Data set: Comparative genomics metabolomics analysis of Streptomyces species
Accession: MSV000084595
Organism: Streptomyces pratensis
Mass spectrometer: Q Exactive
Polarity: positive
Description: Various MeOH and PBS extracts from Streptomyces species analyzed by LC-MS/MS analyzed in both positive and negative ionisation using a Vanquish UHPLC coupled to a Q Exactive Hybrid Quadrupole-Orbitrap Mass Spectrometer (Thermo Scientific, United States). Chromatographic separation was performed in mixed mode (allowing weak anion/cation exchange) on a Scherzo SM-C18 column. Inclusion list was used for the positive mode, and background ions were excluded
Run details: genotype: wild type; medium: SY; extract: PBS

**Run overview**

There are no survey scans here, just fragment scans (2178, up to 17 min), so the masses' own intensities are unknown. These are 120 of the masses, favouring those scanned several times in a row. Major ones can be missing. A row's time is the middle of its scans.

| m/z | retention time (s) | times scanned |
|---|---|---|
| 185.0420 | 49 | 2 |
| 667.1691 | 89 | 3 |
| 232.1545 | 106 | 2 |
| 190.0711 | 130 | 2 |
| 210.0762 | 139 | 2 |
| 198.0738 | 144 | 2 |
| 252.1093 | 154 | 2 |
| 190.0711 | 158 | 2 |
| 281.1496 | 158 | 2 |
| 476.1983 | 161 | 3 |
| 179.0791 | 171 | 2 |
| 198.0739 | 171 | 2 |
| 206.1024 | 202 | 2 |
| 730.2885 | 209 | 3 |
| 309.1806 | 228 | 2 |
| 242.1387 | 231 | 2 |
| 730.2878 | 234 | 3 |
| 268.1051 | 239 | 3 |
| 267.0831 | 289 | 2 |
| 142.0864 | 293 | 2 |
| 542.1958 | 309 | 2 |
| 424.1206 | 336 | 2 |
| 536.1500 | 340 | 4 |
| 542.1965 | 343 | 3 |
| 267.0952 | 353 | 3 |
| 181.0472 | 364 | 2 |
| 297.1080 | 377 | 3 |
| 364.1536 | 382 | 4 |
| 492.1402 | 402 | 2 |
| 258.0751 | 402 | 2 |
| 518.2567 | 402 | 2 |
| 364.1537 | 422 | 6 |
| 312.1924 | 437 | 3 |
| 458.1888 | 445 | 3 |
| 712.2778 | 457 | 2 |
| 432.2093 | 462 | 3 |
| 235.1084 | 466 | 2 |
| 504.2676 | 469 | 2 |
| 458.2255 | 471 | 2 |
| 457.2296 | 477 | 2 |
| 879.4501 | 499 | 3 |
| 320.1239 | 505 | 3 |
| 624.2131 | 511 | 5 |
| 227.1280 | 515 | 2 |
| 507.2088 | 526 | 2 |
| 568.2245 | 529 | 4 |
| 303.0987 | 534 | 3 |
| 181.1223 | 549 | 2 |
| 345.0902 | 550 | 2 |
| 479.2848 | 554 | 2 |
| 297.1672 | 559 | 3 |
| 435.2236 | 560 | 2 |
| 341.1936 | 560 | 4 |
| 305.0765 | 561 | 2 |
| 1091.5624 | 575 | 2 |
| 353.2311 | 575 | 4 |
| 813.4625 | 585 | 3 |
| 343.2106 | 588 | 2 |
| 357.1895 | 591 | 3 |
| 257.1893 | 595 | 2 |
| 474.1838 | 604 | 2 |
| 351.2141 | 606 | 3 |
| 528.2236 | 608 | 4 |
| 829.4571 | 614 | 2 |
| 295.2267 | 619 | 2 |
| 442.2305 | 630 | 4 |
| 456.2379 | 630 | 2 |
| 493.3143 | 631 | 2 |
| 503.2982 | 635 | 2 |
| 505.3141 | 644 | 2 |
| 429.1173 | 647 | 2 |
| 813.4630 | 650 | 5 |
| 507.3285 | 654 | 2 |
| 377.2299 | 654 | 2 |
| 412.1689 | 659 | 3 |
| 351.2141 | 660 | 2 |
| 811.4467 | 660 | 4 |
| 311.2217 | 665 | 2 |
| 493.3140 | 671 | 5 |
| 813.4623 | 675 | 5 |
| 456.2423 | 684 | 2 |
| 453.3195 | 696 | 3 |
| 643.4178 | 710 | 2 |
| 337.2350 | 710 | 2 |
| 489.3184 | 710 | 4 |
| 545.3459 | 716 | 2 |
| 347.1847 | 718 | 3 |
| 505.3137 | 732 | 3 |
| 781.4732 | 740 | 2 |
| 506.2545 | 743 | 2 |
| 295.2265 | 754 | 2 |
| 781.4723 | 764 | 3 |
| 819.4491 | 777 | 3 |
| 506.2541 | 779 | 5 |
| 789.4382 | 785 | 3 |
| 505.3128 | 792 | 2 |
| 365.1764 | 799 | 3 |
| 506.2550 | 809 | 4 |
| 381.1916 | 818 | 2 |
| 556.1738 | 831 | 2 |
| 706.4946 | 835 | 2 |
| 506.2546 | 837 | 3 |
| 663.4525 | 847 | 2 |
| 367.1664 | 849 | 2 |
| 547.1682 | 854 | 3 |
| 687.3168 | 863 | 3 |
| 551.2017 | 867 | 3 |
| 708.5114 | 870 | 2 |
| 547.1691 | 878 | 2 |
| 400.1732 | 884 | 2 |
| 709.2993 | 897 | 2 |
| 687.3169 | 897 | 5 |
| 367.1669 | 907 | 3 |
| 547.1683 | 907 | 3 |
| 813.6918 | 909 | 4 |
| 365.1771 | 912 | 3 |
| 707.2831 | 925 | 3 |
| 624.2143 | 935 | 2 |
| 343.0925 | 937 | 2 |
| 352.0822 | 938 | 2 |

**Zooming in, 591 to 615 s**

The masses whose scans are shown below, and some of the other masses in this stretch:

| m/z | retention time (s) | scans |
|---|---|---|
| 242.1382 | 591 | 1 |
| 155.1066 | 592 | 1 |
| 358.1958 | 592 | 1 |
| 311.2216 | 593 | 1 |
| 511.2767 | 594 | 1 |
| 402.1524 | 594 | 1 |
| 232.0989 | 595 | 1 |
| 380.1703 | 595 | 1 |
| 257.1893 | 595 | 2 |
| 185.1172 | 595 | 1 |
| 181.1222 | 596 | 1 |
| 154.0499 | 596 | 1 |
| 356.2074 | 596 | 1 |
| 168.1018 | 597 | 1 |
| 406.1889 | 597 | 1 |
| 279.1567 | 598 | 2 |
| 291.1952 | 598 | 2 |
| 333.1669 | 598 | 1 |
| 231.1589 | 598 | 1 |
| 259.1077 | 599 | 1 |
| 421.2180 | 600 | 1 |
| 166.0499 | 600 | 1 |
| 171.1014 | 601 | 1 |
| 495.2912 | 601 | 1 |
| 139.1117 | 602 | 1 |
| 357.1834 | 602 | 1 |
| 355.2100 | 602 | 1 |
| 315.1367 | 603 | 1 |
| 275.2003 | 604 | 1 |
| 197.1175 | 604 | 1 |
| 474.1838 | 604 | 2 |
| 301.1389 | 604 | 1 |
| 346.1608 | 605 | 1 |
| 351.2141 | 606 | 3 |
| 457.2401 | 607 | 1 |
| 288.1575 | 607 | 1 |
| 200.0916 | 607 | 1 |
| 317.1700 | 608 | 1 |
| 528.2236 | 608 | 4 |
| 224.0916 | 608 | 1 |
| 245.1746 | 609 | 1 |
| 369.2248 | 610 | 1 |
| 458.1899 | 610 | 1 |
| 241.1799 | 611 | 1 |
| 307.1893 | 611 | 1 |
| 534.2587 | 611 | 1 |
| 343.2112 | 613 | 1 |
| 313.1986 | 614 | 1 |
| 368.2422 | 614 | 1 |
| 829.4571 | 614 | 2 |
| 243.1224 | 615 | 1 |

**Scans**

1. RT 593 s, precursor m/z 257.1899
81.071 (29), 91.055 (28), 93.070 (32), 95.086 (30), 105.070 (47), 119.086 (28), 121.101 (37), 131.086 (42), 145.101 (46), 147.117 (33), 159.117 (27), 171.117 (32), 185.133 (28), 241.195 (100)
The ion is C18H25O+.
Fragment ions: m/z 81.071 C6H9+; m/z 91.055 C7H7+; m/z 93.070 C7H9+; m/z 95.086 C7H11+; m/z 105.070 C8H9+; m/z 119.086 C9H11+; m/z 121.101 C9H13+; m/z 131.086 C10H11+; m/z 145.101 C11H13+; m/z 147.117 C11H15+; m/z 159.117 C12H15+; m/z 171.117 C13H15+; m/z 185.133 C14H17+

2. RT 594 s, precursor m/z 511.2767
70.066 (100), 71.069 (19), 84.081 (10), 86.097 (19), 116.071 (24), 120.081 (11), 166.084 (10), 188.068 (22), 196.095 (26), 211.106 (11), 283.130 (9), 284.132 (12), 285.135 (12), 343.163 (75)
Fragments with one fitting formula: 120.081 C8H10N+, 116.071 C5H10NO2+, 86.097 C5H12N+, 84.081 C5H10N+. No formula scored well. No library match.

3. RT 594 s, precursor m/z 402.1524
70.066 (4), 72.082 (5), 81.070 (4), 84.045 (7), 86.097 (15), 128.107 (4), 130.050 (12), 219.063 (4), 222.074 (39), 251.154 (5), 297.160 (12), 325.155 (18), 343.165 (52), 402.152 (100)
Best ion formula, uncertain: C19H25NNaO7+. Another ion of the same compound would help confirm this.

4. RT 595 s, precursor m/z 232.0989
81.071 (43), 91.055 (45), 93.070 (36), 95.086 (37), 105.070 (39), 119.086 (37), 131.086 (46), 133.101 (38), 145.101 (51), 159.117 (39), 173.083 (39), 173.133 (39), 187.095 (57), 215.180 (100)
Fragments with one fitting formula: 133.101 C10H13+, 131.086 C10H11+, 119.086 C9H11+, 105.070 C8H9+, 95.086 C7H11+, 93.070 C7H9+, 91.055 C7H7+, 81.071 C6H9+. No formula scored well. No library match.

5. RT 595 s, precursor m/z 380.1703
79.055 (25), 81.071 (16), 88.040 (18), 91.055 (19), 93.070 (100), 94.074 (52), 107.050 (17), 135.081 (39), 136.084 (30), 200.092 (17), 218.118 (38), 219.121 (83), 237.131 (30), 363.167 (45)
Best ion formula, uncertain: C19H26NO7+.
Fragment ions: m/z 79.055 C6H7+; m/z 81.071 C6H9+; m/z 88.040 C3H6NO2+; m/z 91.055 C7H7+; m/z 93.070 C7H9+; m/z 107.050 C7H7O+; m/z 135.081 C9H11O+; m/z 200.092 C9H14NO4+; m/z 218.118 C13H16NO2+

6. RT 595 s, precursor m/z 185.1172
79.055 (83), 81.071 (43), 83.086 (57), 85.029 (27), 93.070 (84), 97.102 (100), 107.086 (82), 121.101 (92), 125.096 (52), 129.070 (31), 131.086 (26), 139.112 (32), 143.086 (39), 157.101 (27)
Mass differences fit CH2O2 to 139.112, 3 H2O to 131.086, C2H4O2 to 125.096, CH2O2 + H2O to 121.101. Fragments with one fitting formula: 139.112 C9H15O+, 125.096 C8H13O+, 121.101 C9H13+, 107.086 C8H11+, 97.102 C7H13+, 93.070 C7H9+, 85.029 C4H5O2+, 83.086 C6H11+, 81.071 C6H9+, 79.055 C6H7+. No formula scored well. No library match.

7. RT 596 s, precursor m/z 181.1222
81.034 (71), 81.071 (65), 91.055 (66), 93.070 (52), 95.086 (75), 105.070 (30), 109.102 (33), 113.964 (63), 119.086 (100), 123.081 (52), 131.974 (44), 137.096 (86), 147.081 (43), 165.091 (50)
The ion is C11H17O2+.
Fragment ions: m/z 81.034 C5H5O+; m/z 81.071 C6H9+; m/z 91.055 C7H7+; m/z 93.070 C7H9+; m/z 95.086 C7H11+; m/z 105.070 C8H9+; m/z 109.102 C8H13+; m/z 119.086 C9H11+; m/z 123.081 C8H11O+; m/z 137.096 C9H13O+; m/z 147.081 C10H11O+; m/z 165.091 C10H13O2+

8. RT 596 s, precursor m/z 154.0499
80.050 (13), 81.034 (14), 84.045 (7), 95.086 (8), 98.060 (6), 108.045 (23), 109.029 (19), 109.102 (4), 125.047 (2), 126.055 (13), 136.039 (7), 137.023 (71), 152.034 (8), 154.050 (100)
Ion C7H8NO3+, likely [M+H]+ of C7H7NO3; structure open.
Fragment ions: m/z 80.050 C5H6N+; m/z 81.034 C5H5O+; m/z 84.045 C4H6NO+; m/z 98.060 C5H8NO+; m/z 108.045 C6H6NO+; m/z 109.029 C6H5O2+; m/z 126.055 C6H8NO2+; m/z 136.039 C7H6NO2+; m/z 137.023 C7H5O3+; m/z 154.050 precursor

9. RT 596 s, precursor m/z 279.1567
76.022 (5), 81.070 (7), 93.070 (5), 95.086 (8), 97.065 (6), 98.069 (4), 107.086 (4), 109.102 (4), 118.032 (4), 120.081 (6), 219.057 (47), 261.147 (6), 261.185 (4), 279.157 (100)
Mass differences fit H2O to 261.147. Fragments with one fitting formula: 120.081 C8H10N+, 109.102 C8H13+, 107.086 C8H11+, 97.065 C6H9O+, 95.086 C7H11+, 93.070 C7H9+, 81.070 C6H9+. No formula scored well. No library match.

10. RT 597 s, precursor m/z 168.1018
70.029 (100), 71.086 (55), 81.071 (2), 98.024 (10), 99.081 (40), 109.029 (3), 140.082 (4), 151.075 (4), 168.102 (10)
Ion C9H14NO2+, likely [M+H]+ of C9H13NO2; structure open.
Fragment ions: m/z 70.029 C3H4NO+; m/z 71.086 C5H11+; m/z 98.024 C4H4NO2+; m/z 99.081 C6H11O+; m/z 168.102 precursor

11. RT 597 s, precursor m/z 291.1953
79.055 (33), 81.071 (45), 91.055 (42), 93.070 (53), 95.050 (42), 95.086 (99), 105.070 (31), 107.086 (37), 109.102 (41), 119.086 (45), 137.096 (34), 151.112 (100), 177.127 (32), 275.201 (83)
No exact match. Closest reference: FA 18:2;O3 ([M+H-2H2O]+ 293.2111), shifted by -2.0157 (-H2). Ion formula C18H27O3+. The link is tentative.
Fragment ions: m/z 79.055 C6H7+; m/z 81.071 C6H9+; m/z 91.055 C7H7+; m/z 93.070 C7H9+; m/z 95.050 C6H7O+; m/z 95.086 C7H11+; m/z 105.070 C8H9+; m/z 107.086 C8H11+; m/z 109.102 C8H13+; m/z 119.086 C9H11+; m/z 137.096 C9H13O+; m/z 151.112 C10H15O+

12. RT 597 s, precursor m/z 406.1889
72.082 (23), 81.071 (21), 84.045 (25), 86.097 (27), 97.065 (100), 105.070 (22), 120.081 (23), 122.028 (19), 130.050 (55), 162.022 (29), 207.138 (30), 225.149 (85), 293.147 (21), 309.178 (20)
Tentative formulas, best first: C18H32NO7S+ 0.57; C20H29N3O4P+ 0.14. Under C18H32NO7S+: fragments: 225.149 C13H21O3+, 207.138 C13H19O2+, 162.022 C5H8NO3S+, 105.070 C8H9+, 97.065 C6H9O+, 81.071 C6H9+. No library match.

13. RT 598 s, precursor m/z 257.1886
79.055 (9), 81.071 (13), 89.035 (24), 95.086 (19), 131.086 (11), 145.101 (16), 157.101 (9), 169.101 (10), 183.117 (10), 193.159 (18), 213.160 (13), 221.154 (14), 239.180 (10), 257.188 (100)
Fragments with one fitting formula: 169.101 C13H13+, 157.101 C12H13+, 145.101 C11H13+, 131.086 C10H11+, 95.086 C7H11+, 81.071 C6H9+, 79.055 C6H7+. No formula scored well. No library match.

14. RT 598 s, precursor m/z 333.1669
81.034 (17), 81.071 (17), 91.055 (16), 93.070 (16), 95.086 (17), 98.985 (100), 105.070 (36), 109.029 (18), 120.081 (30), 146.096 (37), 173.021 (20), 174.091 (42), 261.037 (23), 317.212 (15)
Fragments with one fitting formula: 146.096 C10H12N+, 120.081 C8H10N+, 109.029 C6H5O2+, 105.070 C8H9+, 95.086 C7H11+, 93.070 C7H9+, 91.055 C7H7+, 81.071 C6H9+, 81.034 C5H5O+. No formula scored well. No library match.

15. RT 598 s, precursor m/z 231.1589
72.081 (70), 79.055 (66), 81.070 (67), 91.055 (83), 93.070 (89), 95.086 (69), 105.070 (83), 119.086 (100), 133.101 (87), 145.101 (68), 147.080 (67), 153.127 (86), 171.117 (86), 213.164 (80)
Fragments with one fitting formula: 153.127 C10H17O+, 95.086 C7H11+, 81.070 C6H9+, 72.081 C4H10N+. No formula scored well. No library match.

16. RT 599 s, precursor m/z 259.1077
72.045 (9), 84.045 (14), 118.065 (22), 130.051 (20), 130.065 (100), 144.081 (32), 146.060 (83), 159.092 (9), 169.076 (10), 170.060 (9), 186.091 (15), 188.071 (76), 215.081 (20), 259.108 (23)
Ion C14H15N2O3+, likely [M+H]+ of C14H14N2O3; structure open.
Fragment ions: m/z 72.045 C3H6NO+; m/z 84.045 C4H6NO+; m/z 118.065 C8H8N+; m/z 130.051 C5H8NO3+; m/z 130.065 C9H8N+; m/z 144.081 C10H10N+; m/z 146.060 C9H8NO+; m/z 159.092 C10H11N2+; m/z 169.076 C11H9N2+; m/z 170.060 C11H8NO+; m/z 186.091 C12H12NO+; m/z 188.071 C11H10NO2+; m/z 215.081 C12H11N2O2+; m/z 259.108 precursor

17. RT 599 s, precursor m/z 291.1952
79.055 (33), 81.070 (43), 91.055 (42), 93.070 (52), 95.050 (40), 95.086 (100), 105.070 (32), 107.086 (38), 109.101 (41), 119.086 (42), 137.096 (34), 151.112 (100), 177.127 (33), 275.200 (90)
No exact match. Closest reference: FA 18:2;O3 ([M+H-2H2O]+ 293.2111), shifted by -2.0157 (-H2). Ion formula C18H27O3+. The link is tentative.
Fragment ions: m/z 79.055 C6H7+; m/z 81.070 C6H9+; m/z 91.055 C7H7+; m/z 93.070 C7H9+; m/z 95.050 C6H7O+; m/z 95.086 C7H11+; m/z 105.070 C8H9+; m/z 107.086 C8H11+; m/z 109.101 C8H13+; m/z 119.086 C9H11+; m/z 137.096 C9H13O+; m/z 151.112 C10H15O+

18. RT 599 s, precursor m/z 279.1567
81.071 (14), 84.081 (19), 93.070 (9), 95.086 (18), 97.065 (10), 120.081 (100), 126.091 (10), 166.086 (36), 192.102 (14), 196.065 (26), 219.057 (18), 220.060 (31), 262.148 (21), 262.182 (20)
Fragments with one fitting formula: 126.091 C7H12NO+, 120.081 C8H10N+, 97.065 C6H9O+, 95.086 C7H11+, 93.070 C7H9+, 84.081 C5H10N+, 81.071 C6H9+. No formula scored well. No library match.

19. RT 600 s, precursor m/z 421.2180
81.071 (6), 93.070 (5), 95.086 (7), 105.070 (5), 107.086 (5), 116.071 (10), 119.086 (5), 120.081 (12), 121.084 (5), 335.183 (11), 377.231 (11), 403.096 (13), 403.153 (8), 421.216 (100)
Fragments with one fitting formula: 120.081 C8H10N+, 119.086 C9H11+, 116.071 C5H10NO2+, 107.086 C8H11+, 105.070 C8H9+, 95.086 C7H11+, 93.070 C7H9+, 81.071 C6H9+. No formula scored well. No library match.

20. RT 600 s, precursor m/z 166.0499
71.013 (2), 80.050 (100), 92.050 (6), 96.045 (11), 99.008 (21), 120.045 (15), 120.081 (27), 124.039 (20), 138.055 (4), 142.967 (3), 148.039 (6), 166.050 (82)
The ion is C8H8NO3+.
Candidates for C8H9NO4 [M+H-H2O]+, with the chance of each: 2-pyrrol-1-ylbutanedioic acid, O=C(O)CC(C(=O)O)n1cccc1: 0.34; other: 0.66
Fragment ions: m/z 80.050 C5H6N+; m/z 92.050 C6H6N+; m/z 96.045 C5H6NO+; m/z 99.008 C4H3O3+; m/z 120.045 C7H6NO+; m/z 124.039 C6H6NO2+; m/z 138.055 C7H8NO2+; m/z 148.039 C8H6NO2+; m/z 166.050 precursor

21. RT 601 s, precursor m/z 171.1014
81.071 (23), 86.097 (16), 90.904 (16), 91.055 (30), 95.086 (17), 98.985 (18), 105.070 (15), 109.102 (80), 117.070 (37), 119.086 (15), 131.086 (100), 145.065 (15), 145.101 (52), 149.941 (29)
Mass differences fit 3 H2O to 117.070. Fragments with one fitting formula: 119.086 C9H11+, 109.102 C8H13+, 105.070 C8H9+, 95.086 C7H11+, 81.071 C6H9+. No formula scored well. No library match.

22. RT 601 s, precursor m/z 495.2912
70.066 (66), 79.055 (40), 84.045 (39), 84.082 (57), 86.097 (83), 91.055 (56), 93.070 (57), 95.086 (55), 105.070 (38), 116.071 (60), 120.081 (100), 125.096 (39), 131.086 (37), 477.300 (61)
Tentative formulas, best first: C22H43N2O10+ 0.58. Under C22H43N2O10+: assigned ions: 131.086 C10H11+, 125.096 C8H13O+, 120.081 C8H10N+, 116.071 C5H10NO2+, 105.070 C8H9+, 95.086 C7H11+, 93.070 C7H9+, 91.055 C7H7+, 86.097 C5H12N+, 84.082 C5H10N+, 84.045 C4H6NO+, 79.055 C6H7+, 70.066 C4H8N+. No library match.

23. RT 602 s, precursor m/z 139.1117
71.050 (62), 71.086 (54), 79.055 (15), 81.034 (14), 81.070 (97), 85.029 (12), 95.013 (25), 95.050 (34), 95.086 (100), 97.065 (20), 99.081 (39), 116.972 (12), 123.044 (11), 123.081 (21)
The ion is C9H15O+.
Fragment ions: m/z 71.050 C4H7O+; m/z 71.086 C5H11+; m/z 79.055 C6H7+; m/z 81.034 C5H5O+; m/z 81.070 C6H9+; m/z 95.050 C6H7O+; m/z 95.086 C7H11+; m/z 97.065 C6H9O+; m/z 99.081 C6H11O+; m/z 123.081 C8H11O+

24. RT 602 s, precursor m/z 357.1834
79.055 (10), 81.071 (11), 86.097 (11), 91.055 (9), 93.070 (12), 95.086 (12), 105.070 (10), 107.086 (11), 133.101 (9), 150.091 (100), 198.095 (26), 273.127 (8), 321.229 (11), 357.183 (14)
Fragments with one fitting formula: 150.091 C9H12NO+, 133.101 C10H13+, 107.086 C8H11+, 105.070 C8H9+, 95.086 C7H11+, 93.070 C7H9+, 91.055 C7H7+, 86.097 C5H12N+, 81.071 C6H9+, 79.055 C6H7+. Tentative formulas, best first: C17H29N2O4S+ 0.13. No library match.

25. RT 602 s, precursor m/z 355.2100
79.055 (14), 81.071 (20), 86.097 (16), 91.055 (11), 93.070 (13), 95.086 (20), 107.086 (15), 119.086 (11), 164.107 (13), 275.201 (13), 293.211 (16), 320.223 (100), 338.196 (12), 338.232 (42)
Fragments with one fitting formula: 119.086 C9H11+, 107.086 C8H11+, 95.086 C7H11+, 93.070 C7H9+, 91.055 C7H7+, 86.097 C5H12N+, 81.071 C6H9+, 79.055 C6H7+. No formula scored well. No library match.

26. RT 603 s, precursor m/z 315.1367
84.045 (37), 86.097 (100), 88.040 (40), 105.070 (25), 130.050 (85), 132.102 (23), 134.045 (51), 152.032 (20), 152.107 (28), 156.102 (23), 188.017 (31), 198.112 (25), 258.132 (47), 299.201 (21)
Fragments with one fitting formula: 156.102 C8H14NO2+, 152.107 C9H14NO+, 132.102 C6H14NO2+, 130.050 C5H8NO3+, 105.070 C8H9+, 88.040 C3H6NO2+, 86.097 C5H12N+, 84.045 C4H6NO+. No formula scored well. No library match.

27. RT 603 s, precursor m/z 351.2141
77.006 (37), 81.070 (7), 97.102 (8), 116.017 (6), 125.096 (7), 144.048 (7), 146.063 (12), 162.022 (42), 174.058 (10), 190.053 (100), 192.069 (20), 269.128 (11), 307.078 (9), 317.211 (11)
Best ion formula, uncertain: C18H32NaO5+. A better scan would help confirm this. Much of the strong signal is not assigned to this ion.

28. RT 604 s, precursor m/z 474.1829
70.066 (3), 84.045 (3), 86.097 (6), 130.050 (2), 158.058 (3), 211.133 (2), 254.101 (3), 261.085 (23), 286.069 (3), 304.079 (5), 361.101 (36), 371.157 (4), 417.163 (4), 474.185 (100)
Ion C21H29N3NaO8+, likely [M+Na]+ of C21H29N3O8; structure open.
Fragment ions: m/z 70.066 C4H8N+; m/z 84.045 C4H6NO+; m/z 86.097 C5H12N+; m/z 130.050 C5H8NO3+; m/z 158.058 C8H9NNaO+; m/z 211.133 C12H19O3+; m/z 254.101 C10H17NNaO5+; m/z 261.085 C11H14N2NaO4+; m/z 286.069 C13H13NNaO5+; m/z 304.079 C13H15NNaO6+; m/z 361.101 C15H18N2NaO7+; m/z 417.163 C19H26N2NaO7+; m/z 474.185 precursor

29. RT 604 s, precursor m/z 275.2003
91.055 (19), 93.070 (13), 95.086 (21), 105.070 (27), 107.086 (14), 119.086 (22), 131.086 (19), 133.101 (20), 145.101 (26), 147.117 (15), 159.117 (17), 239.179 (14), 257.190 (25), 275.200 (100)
The ion is C18H27O2+. Class: Fatty Acyls.
Fragment ions: m/z 91.055 C7H7+; m/z 93.070 C7H9+; m/z 95.086 C7H11+; m/z 105.070 C8H9+; m/z 107.086 C8H11+; m/z 119.086 C9H11+; m/z 131.086 C10H11+; m/z 133.101 C10H13+; m/z 145.101 C11H13+; m/z 147.117 C11H15+; m/z 159.117 C12H15+; m/z 239.179 C18H23+; m/z 257.190 C18H25O+; m/z 275.200 precursor

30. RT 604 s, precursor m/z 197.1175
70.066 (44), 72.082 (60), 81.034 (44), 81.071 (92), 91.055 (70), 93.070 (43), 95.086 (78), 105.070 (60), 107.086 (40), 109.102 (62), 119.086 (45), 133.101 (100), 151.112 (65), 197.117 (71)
Mass differences fit CH2O2 to 151.112, CH2O2 + H2O to 133.101. Fragments with one fitting formula: 151.112 C10H15O+, 133.101 C10H13+, 119.086 C9H11+, 109.102 C8H13+, 107.086 C8H11+, 105.070 C8H9+, 95.086 C7H11+, 93.070 C7H9+, 91.055 C7H7+, 81.071 C6H9+, 81.034 C5H5O+. No formula scored well. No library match.

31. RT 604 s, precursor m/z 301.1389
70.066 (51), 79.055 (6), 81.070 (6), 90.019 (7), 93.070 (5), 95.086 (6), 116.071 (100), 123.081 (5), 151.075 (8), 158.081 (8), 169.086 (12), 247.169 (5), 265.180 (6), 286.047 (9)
Ion C13H21N2O6+, likely [M+H]+ of C13H20N2O6; structure open. Class: Carboxylic acids and derivatives.
Candidates for C13H20N2O6 [M+H]+, with the chance of each: CCC(C)C(NC(=O)C(=O)O)C(=O)N1CCCC1C(=O)O (in silico): 0.07; CC(C)CC(NC(=O)C(=O)O)C(=O)N1CCCC1C(=O)O (in silico): 0.04; other: 0.89
Fragment ions: m/z 70.066 C4H8N+; m/z 79.055 C6H7+; m/z 81.070 C6H9+; m/z 90.019 C2H4NO3+; m/z 93.070 C7H9+; m/z 95.086 C7H11+; m/z 116.071 C5H10NO2+; m/z 123.081 C8H11O+; m/z 151.075 C9H11O2+; m/z 158.081 C7H12NO3+; m/z 169.086 C9H13O3+

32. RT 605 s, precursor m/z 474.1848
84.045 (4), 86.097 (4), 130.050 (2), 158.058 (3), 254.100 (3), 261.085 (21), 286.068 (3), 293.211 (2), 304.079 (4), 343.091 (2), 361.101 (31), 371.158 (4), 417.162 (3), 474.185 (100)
Ion C21H29N3NaO8+, likely [M+Na]+ of C21H29N3O8; structure open.
Fragment ions: m/z 84.045 C4H6NO+; m/z 86.097 C5H12N+; m/z 130.050 C5H8NO3+; m/z 158.058 C8H9NNaO+; m/z 254.100 C10H17NNaO5+; m/z 261.085 C11H14N2NaO4+; m/z 286.068 C10H12N3O7+; m/z 293.211 C18H29O3+; m/z 343.091 C15H16N2NaO6+; m/z 361.101 C15H18N2NaO7+; m/z 371.158 C18H24N2NaO5+; m/z 474.185 precursor

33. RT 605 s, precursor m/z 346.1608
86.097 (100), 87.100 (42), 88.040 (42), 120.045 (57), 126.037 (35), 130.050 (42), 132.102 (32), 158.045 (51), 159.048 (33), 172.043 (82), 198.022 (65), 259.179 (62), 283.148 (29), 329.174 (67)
Best ion formula, uncertain: C14H24N3O7+.

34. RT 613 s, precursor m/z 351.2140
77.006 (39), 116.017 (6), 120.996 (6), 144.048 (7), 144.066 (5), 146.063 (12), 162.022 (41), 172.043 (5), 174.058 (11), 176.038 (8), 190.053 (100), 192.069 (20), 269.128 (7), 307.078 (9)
Best ion formula, uncertain: C18H32NaO5+. A better scan would help confirm this. Much of the strong signal is not assigned to this ion.

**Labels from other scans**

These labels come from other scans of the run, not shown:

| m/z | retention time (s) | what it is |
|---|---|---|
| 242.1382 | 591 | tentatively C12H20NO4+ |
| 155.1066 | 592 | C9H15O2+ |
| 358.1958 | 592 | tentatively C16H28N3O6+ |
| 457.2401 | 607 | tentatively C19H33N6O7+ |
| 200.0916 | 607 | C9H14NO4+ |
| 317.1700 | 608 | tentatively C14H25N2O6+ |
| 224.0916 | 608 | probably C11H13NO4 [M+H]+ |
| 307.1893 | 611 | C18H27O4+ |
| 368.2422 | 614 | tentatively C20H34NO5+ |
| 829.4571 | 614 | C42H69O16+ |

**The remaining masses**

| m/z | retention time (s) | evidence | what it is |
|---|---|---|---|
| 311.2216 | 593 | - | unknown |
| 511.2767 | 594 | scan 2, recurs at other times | unknown (perhaps background, or a peak's tail) |
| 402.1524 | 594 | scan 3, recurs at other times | tentatively C19H25NNaO7+ (perhaps background, or a peak's tail) |
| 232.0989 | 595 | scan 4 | unknown |
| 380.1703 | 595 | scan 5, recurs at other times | tentatively C19H26NO7+ (perhaps background, or a peak's tail) |
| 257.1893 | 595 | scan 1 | C18H25O+ |
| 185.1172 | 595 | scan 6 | unknown |
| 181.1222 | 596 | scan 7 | C11H17O2+ |
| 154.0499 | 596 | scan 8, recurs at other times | probably C7H7NO3 [M+H]+ (perhaps background, or a peak's tail) |
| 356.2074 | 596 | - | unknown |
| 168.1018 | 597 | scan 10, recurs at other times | probably C9H13NO2 [M+H]+ (perhaps background, or a peak's tail) |
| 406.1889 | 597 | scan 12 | unknown |
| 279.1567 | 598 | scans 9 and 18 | unknown |
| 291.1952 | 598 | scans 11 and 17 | C18H27O3+ |
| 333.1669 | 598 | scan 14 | unknown |
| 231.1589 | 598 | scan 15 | unknown |
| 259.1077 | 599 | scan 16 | probably C14H14N2O3 [M+H]+ |
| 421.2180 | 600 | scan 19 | unknown |
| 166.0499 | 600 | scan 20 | C8H8NO3+ |
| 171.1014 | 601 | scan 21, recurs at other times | unknown (perhaps background, or a peak's tail) |
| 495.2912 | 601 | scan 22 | unknown |
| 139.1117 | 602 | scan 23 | C9H15O+ |
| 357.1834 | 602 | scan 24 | unknown |
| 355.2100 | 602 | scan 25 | unknown |
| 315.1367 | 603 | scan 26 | unknown |
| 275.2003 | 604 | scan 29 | C18H27O2+ |
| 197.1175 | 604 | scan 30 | unknown |
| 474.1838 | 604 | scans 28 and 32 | probably C21H29N3O8 [M+Na]+ |
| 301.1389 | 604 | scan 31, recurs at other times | probably C13H20N2O6 [M+H]+ (perhaps background, or a peak's tail) |
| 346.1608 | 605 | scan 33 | tentatively C14H24N3O7+ |
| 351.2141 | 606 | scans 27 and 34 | tentatively C18H32NaO5+ (the spectrum may be mixed) |
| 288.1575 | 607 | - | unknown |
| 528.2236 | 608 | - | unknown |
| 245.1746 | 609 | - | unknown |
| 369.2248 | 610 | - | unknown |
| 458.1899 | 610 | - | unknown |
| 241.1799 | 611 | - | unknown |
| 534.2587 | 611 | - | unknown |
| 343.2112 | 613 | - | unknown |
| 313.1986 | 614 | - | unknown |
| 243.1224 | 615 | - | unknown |